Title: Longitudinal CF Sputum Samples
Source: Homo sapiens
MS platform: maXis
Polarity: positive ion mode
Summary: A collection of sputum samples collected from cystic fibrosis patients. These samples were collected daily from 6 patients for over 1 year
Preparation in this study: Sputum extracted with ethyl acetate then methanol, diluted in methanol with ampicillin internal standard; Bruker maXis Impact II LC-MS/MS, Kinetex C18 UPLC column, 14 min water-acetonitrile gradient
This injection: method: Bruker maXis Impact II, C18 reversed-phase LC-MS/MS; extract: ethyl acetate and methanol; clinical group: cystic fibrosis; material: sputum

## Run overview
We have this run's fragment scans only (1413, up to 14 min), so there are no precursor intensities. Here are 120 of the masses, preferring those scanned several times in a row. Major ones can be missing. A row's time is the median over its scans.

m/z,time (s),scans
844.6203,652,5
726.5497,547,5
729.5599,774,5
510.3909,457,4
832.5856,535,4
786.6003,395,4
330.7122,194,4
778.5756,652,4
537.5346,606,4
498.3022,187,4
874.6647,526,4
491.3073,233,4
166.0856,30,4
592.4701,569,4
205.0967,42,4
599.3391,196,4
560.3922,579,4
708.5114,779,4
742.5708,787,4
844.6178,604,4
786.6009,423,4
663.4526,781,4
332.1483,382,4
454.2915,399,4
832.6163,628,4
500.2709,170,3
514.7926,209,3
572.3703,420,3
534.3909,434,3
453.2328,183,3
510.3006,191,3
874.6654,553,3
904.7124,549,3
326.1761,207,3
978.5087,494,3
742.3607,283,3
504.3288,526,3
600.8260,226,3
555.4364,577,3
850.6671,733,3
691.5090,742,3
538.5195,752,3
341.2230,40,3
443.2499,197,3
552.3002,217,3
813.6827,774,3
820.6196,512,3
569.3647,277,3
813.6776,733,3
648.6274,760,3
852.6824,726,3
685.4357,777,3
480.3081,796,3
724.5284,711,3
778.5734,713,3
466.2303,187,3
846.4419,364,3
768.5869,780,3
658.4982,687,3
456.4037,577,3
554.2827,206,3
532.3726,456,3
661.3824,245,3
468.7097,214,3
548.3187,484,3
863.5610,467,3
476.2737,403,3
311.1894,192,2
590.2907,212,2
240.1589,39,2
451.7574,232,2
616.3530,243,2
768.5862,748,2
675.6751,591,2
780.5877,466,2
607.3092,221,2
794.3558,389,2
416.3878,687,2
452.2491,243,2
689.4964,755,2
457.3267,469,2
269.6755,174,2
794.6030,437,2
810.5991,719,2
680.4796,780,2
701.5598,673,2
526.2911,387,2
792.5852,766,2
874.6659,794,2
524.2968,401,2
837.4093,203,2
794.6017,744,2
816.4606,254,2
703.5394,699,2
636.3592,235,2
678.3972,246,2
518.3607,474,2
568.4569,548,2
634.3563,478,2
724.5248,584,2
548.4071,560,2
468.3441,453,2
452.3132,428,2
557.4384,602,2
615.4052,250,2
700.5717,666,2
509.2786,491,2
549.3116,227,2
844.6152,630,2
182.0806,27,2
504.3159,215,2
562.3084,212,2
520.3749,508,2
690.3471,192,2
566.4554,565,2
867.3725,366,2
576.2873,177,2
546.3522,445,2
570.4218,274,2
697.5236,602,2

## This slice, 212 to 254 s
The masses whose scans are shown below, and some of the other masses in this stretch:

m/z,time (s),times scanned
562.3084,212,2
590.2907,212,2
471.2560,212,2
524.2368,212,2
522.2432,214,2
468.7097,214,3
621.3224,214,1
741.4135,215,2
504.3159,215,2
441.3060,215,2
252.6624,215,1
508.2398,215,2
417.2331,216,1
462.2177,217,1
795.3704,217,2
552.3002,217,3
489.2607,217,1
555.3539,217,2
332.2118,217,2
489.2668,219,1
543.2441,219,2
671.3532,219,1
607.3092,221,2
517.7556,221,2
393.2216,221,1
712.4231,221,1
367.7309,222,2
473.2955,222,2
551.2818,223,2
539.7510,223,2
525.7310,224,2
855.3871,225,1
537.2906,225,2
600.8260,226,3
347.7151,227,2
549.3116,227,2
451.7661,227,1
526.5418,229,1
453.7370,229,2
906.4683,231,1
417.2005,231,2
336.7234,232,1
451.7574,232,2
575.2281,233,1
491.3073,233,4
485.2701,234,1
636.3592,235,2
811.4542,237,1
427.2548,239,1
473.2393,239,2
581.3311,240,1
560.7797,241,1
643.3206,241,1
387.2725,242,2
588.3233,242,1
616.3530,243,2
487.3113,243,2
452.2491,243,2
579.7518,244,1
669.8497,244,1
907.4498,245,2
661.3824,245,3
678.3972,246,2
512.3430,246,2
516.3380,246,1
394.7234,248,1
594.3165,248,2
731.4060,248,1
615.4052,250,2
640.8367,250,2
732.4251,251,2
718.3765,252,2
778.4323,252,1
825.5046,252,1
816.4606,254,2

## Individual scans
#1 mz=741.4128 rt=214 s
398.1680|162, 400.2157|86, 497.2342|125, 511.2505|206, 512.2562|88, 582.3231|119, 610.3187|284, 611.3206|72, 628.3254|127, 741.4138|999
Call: No confident formula. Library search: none.

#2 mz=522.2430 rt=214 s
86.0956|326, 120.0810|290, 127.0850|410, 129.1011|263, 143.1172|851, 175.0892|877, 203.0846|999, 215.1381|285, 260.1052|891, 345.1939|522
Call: Ion formula probably C21H40N5O6S2+. Estimated probability 0.69.

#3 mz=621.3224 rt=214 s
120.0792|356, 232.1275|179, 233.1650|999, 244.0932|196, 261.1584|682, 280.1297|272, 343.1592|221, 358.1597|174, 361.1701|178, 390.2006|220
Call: Ion C29H45N6O9+, likely [M+H]+ of C29H44N6O9; structure open. Estimated probability 0.96.
Ranked candidates for C29H44N6O9 [M+H]+:
- CCC(C)C(NC(=O)C(N)Cc1ccccc1)C(=O)NC(CCC(=O)O)C(=O)NC(CC(N)=O)C(=O)NC(C(=O)O)C(C)C (in silico) 6%
- CC(C)CC(NC(=O)C(N)Cc1ccccc1)C(=O)NC(CCC(=O)O)C(=O)NC(CC(N)=O)C(=O)NC(C(=O)O)C(C)C (in silico) 5%
- none of these 89%

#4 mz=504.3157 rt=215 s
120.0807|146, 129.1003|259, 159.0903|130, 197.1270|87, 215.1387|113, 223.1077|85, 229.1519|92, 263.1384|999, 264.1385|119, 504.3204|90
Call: Small ions: 159.0903 C10H11N2+, 120.0807 C8H10N+. No confident formula. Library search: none.

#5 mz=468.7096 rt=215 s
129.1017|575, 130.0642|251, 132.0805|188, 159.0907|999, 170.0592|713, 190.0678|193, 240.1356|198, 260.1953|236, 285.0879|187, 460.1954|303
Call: Small ions: 159.0907 C10H11N2+, 132.0805 C9H10N+, 130.0642 C9H8N+, 129.1017 C6H13N2O+. Possible markers: 159.0907 (tryptophan immonium), 130.0642 (indole methylene). No confident formula. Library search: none.

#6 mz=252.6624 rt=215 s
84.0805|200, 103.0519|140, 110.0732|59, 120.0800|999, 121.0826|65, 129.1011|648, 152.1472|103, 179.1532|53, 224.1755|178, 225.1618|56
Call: No confident formula. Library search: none.

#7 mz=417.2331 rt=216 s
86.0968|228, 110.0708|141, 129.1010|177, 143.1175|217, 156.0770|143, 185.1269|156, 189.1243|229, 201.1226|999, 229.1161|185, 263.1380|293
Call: Ion formula probably C18H33N4O7+. Estimated probability 0.52.

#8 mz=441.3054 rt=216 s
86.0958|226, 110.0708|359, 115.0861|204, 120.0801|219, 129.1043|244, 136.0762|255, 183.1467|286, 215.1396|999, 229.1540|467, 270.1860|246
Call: Ion C22H41N4O5+, likely [M+H]+ of C22H40N4O5; structure open. This scan alone may not settle the call. Estimated probability 0.89.

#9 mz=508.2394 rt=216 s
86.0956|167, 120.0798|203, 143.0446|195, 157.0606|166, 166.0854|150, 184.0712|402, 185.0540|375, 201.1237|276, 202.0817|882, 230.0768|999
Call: Small ions: 143.0446 C5H7N2O3+, 120.0798 C8H10N+, 86.0956 C5H12N+. Possible markers: 120.0798 (phenylalanine immonium). No confident formula. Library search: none.

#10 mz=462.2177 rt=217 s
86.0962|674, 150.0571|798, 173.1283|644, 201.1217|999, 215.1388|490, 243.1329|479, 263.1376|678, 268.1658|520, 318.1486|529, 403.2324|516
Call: Small ions: 86.0962 C5H12N+. Possible markers: 86.0962 (leucine or isoleucine immonium). No confident formula. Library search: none.

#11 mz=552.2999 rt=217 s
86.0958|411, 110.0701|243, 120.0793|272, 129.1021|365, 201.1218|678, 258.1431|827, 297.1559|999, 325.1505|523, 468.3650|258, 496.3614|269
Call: Ion formula probably C26H42N5O8+. Estimated probability 0.56.

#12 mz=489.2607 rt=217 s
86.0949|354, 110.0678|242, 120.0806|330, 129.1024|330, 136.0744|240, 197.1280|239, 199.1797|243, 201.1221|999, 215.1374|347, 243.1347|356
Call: Small ions: 120.0806 C8H10N+. Possible markers: 120.0806 (phenylalanine immonium). No confident formula. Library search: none.

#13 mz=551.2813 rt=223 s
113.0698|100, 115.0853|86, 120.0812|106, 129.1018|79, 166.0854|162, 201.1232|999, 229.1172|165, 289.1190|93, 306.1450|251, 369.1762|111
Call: Ion C25H39N6O8+, likely [M+H]+ of C25H38N6O8; structure open. Estimated probability 0.81.

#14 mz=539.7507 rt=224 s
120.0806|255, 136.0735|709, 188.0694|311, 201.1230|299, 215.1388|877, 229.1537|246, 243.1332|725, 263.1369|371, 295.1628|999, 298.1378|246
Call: Small ions: 120.0806 C8H10N+. Possible markers: 120.0806 (phenylalanine immonium). No confident formula. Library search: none.

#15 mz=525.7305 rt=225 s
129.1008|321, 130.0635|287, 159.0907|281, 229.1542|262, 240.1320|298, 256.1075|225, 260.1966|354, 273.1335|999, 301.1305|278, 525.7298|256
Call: Small ions: 159.0907 C10H11N2+. Possible markers: 159.0907 (tryptophan immonium). No confident formula. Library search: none.

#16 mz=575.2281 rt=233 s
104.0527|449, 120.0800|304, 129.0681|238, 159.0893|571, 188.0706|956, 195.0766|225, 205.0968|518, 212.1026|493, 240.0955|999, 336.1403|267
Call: Ion C26H35N6O7S+, likely [M+H]+ of C26H34N6O7S; structure open. Estimated probability 0.96.
Ranked candidates for C26H34N6O7S [M+H]+:
- CSCCC(NC(=O)C(CCC(N)=O)NC(=O)C1CCC(=O)N1)C(=O)NC(Cc1c[nH]c2ccccc12)C(=O)O (in silico) 22%
- none of these 78%

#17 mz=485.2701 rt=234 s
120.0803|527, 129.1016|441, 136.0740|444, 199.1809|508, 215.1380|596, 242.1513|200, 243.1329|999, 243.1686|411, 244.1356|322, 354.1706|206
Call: Small ions: 129.1016 C6H13N2O+, 120.0803 C8H10N+. Possible markers: 120.0803 (phenylalanine immonium). No confident formula. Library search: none.

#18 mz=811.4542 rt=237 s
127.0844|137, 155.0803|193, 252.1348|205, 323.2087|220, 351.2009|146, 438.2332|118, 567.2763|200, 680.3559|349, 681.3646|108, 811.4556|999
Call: Ion formula probably C37H63N8O12+. Estimated probability 0.59.

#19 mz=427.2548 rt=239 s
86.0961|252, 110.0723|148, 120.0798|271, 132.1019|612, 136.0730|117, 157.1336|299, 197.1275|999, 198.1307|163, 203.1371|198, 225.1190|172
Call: Ion formula probably C20H35N4O6+. Estimated probability 0.59.

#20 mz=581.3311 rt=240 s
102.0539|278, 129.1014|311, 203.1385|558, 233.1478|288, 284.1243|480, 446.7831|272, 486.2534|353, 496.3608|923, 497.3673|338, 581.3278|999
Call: Small ions: 129.1014 C6H13N2O+, 102.0539 C4H8NO2+. No confident formula. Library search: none.

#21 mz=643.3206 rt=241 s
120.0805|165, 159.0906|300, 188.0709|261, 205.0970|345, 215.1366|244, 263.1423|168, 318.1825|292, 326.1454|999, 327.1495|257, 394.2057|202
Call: Small ions: 159.0906 C10H11N2+, 120.0805 C8H10N+. Possible markers: 159.0906 (tryptophan immonium), 120.0805 (phenylalanine immonium). No confident formula. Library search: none.

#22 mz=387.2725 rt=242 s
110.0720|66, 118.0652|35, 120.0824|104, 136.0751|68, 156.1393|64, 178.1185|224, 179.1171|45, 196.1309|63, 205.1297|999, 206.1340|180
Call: Ion formula C20H36N4NaO2+; adduct and structure open. Estimated probability 0.98.

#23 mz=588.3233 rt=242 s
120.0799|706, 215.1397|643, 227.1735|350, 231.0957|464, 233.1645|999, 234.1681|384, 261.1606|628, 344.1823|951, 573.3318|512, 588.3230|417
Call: Small ions: 120.0799 C8H10N+. Possible markers: 120.0799 (phenylalanine immonium). No confident formula. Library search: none.

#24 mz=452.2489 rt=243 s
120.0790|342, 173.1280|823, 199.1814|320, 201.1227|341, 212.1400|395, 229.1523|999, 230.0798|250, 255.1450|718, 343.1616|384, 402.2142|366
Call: Ion formula probably C20H38NO10+. This spectrum alone may not be enough to confirm it. Much of the strong signal is not assigned to this ion.

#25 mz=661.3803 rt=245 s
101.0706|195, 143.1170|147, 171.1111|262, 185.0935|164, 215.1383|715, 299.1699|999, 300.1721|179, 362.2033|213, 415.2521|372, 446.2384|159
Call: Small ions: 143.1170 C7H15N2O+, 101.0706 C4H9N2O+. No confident formula. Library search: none.

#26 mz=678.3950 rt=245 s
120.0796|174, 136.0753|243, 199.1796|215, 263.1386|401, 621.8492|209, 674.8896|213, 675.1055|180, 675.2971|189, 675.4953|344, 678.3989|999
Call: Small ions: 136.0753 C8H10NO+, 120.0796 C8H10N+. Possible markers: 136.0753 (tyrosine immonium), 120.0796 (phenylalanine immonium). No confident formula. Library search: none.

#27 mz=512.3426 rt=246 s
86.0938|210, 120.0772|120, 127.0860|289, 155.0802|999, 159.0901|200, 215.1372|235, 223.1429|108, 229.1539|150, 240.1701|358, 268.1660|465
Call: Ion formula probably C25H46N5O6+. Estimated probability 0.55.

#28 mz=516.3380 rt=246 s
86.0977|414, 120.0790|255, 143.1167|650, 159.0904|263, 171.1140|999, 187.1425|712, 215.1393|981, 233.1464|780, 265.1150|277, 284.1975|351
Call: Ion formula probably C24H46N5O7+. This scan alone may not settle the call. Estimated probability 0.80.

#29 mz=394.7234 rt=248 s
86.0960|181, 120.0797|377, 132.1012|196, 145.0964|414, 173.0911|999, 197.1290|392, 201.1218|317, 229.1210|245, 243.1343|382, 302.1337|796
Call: Small ions: 173.0911 C7H13N2O3+, 145.0964 C6H13N2O2+, 132.1012 C6H14NO2+, 120.0797 C8H10N+, 86.0960 C5H12N+. Possible markers: 120.0797 (phenylalanine immonium), 86.0960 (leucine or isoleucine immonium). No confident formula. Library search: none.

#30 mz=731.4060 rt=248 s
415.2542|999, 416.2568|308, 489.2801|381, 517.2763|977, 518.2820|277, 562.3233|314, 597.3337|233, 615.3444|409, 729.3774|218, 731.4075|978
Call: Ion C35H55N8O9+, likely [M+H]+ of C35H54N8O9; structure open. This scan alone may not settle the call. Estimated probability 0.72.

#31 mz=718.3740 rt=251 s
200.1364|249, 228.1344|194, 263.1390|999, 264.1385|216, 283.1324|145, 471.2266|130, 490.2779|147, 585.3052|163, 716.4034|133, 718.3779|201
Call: Ion C34H52N7O10+, likely [M+H]+ of C34H51N7O10; structure open. This scan alone may not settle the call. Estimated probability 0.70.

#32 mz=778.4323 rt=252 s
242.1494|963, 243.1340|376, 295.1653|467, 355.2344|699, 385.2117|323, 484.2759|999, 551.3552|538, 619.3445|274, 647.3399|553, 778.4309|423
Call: Ion C37H60N7O11+, likely [M+H]+ of C37H59N7O11; structure open. This scan alone may not settle the call. Estimated probability 0.86.

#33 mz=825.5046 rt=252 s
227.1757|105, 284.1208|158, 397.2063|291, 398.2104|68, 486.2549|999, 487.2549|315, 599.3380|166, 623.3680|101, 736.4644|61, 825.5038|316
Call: Ion formula probably C39H69N8O11+. Estimated probability 0.76.

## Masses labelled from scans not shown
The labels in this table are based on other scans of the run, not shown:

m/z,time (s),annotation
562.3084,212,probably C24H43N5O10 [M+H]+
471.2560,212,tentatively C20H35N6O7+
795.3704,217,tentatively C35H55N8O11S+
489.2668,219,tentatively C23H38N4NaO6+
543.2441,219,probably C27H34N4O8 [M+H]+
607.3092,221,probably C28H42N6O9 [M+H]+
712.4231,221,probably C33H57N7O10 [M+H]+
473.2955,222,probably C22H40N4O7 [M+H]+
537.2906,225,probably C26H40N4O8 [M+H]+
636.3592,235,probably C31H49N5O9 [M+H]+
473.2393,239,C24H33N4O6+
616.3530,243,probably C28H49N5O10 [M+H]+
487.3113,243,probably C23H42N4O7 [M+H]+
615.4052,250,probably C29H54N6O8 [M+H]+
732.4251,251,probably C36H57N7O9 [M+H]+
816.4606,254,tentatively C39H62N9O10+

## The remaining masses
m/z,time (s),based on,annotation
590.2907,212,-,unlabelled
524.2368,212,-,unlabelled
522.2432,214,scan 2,tentatively C21H40N5O6S2+
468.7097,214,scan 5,unlabelled
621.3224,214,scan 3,probably C29H44N6O9 [M+H]+
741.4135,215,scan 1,unlabelled
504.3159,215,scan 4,unlabelled
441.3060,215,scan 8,probably C22H40N4O5 [M+H]+
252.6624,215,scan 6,unlabelled
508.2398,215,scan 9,unlabelled
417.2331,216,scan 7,tentatively C18H33N4O7+
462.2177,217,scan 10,unlabelled
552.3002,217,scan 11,tentatively C26H42N5O8+
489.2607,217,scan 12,unlabelled
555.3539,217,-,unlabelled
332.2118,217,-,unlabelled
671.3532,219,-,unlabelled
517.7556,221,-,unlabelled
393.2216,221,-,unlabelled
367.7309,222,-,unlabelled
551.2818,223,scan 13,probably C25H38N6O8 [M+H]+
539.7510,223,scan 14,unlabelled
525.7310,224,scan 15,unlabelled
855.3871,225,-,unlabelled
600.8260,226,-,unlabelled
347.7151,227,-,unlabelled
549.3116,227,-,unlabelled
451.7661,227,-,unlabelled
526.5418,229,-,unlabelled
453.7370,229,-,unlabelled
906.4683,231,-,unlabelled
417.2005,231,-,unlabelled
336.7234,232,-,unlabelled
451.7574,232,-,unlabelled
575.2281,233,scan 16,probably C26H34N6O7S [M+H]+
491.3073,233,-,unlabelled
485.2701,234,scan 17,unlabelled
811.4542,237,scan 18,tentatively C37H63N8O12+
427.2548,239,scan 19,tentatively C20H35N4O6+
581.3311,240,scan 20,unlabelled
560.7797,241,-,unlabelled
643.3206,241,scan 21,unlabelled
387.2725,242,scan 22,C20H36N4NaO2+
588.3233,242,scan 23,unlabelled
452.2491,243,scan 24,tentatively C20H38NO10+ (the spectrum may be mixed)
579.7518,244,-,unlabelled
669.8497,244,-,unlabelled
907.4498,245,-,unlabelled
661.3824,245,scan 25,unlabelled
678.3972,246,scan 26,unlabelled
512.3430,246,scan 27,tentatively C25H46N5O6+
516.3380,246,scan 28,tentatively C24H46N5O7+
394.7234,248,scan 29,unlabelled
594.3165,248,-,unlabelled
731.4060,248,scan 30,probably C35H54N8O9 [M+H]+
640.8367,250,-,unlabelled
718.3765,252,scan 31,probably C34H51N7O10 [M+H]+
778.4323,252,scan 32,probably C37H59N7O11 [M+H]+
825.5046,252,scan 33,tentatively C39H69N8O11+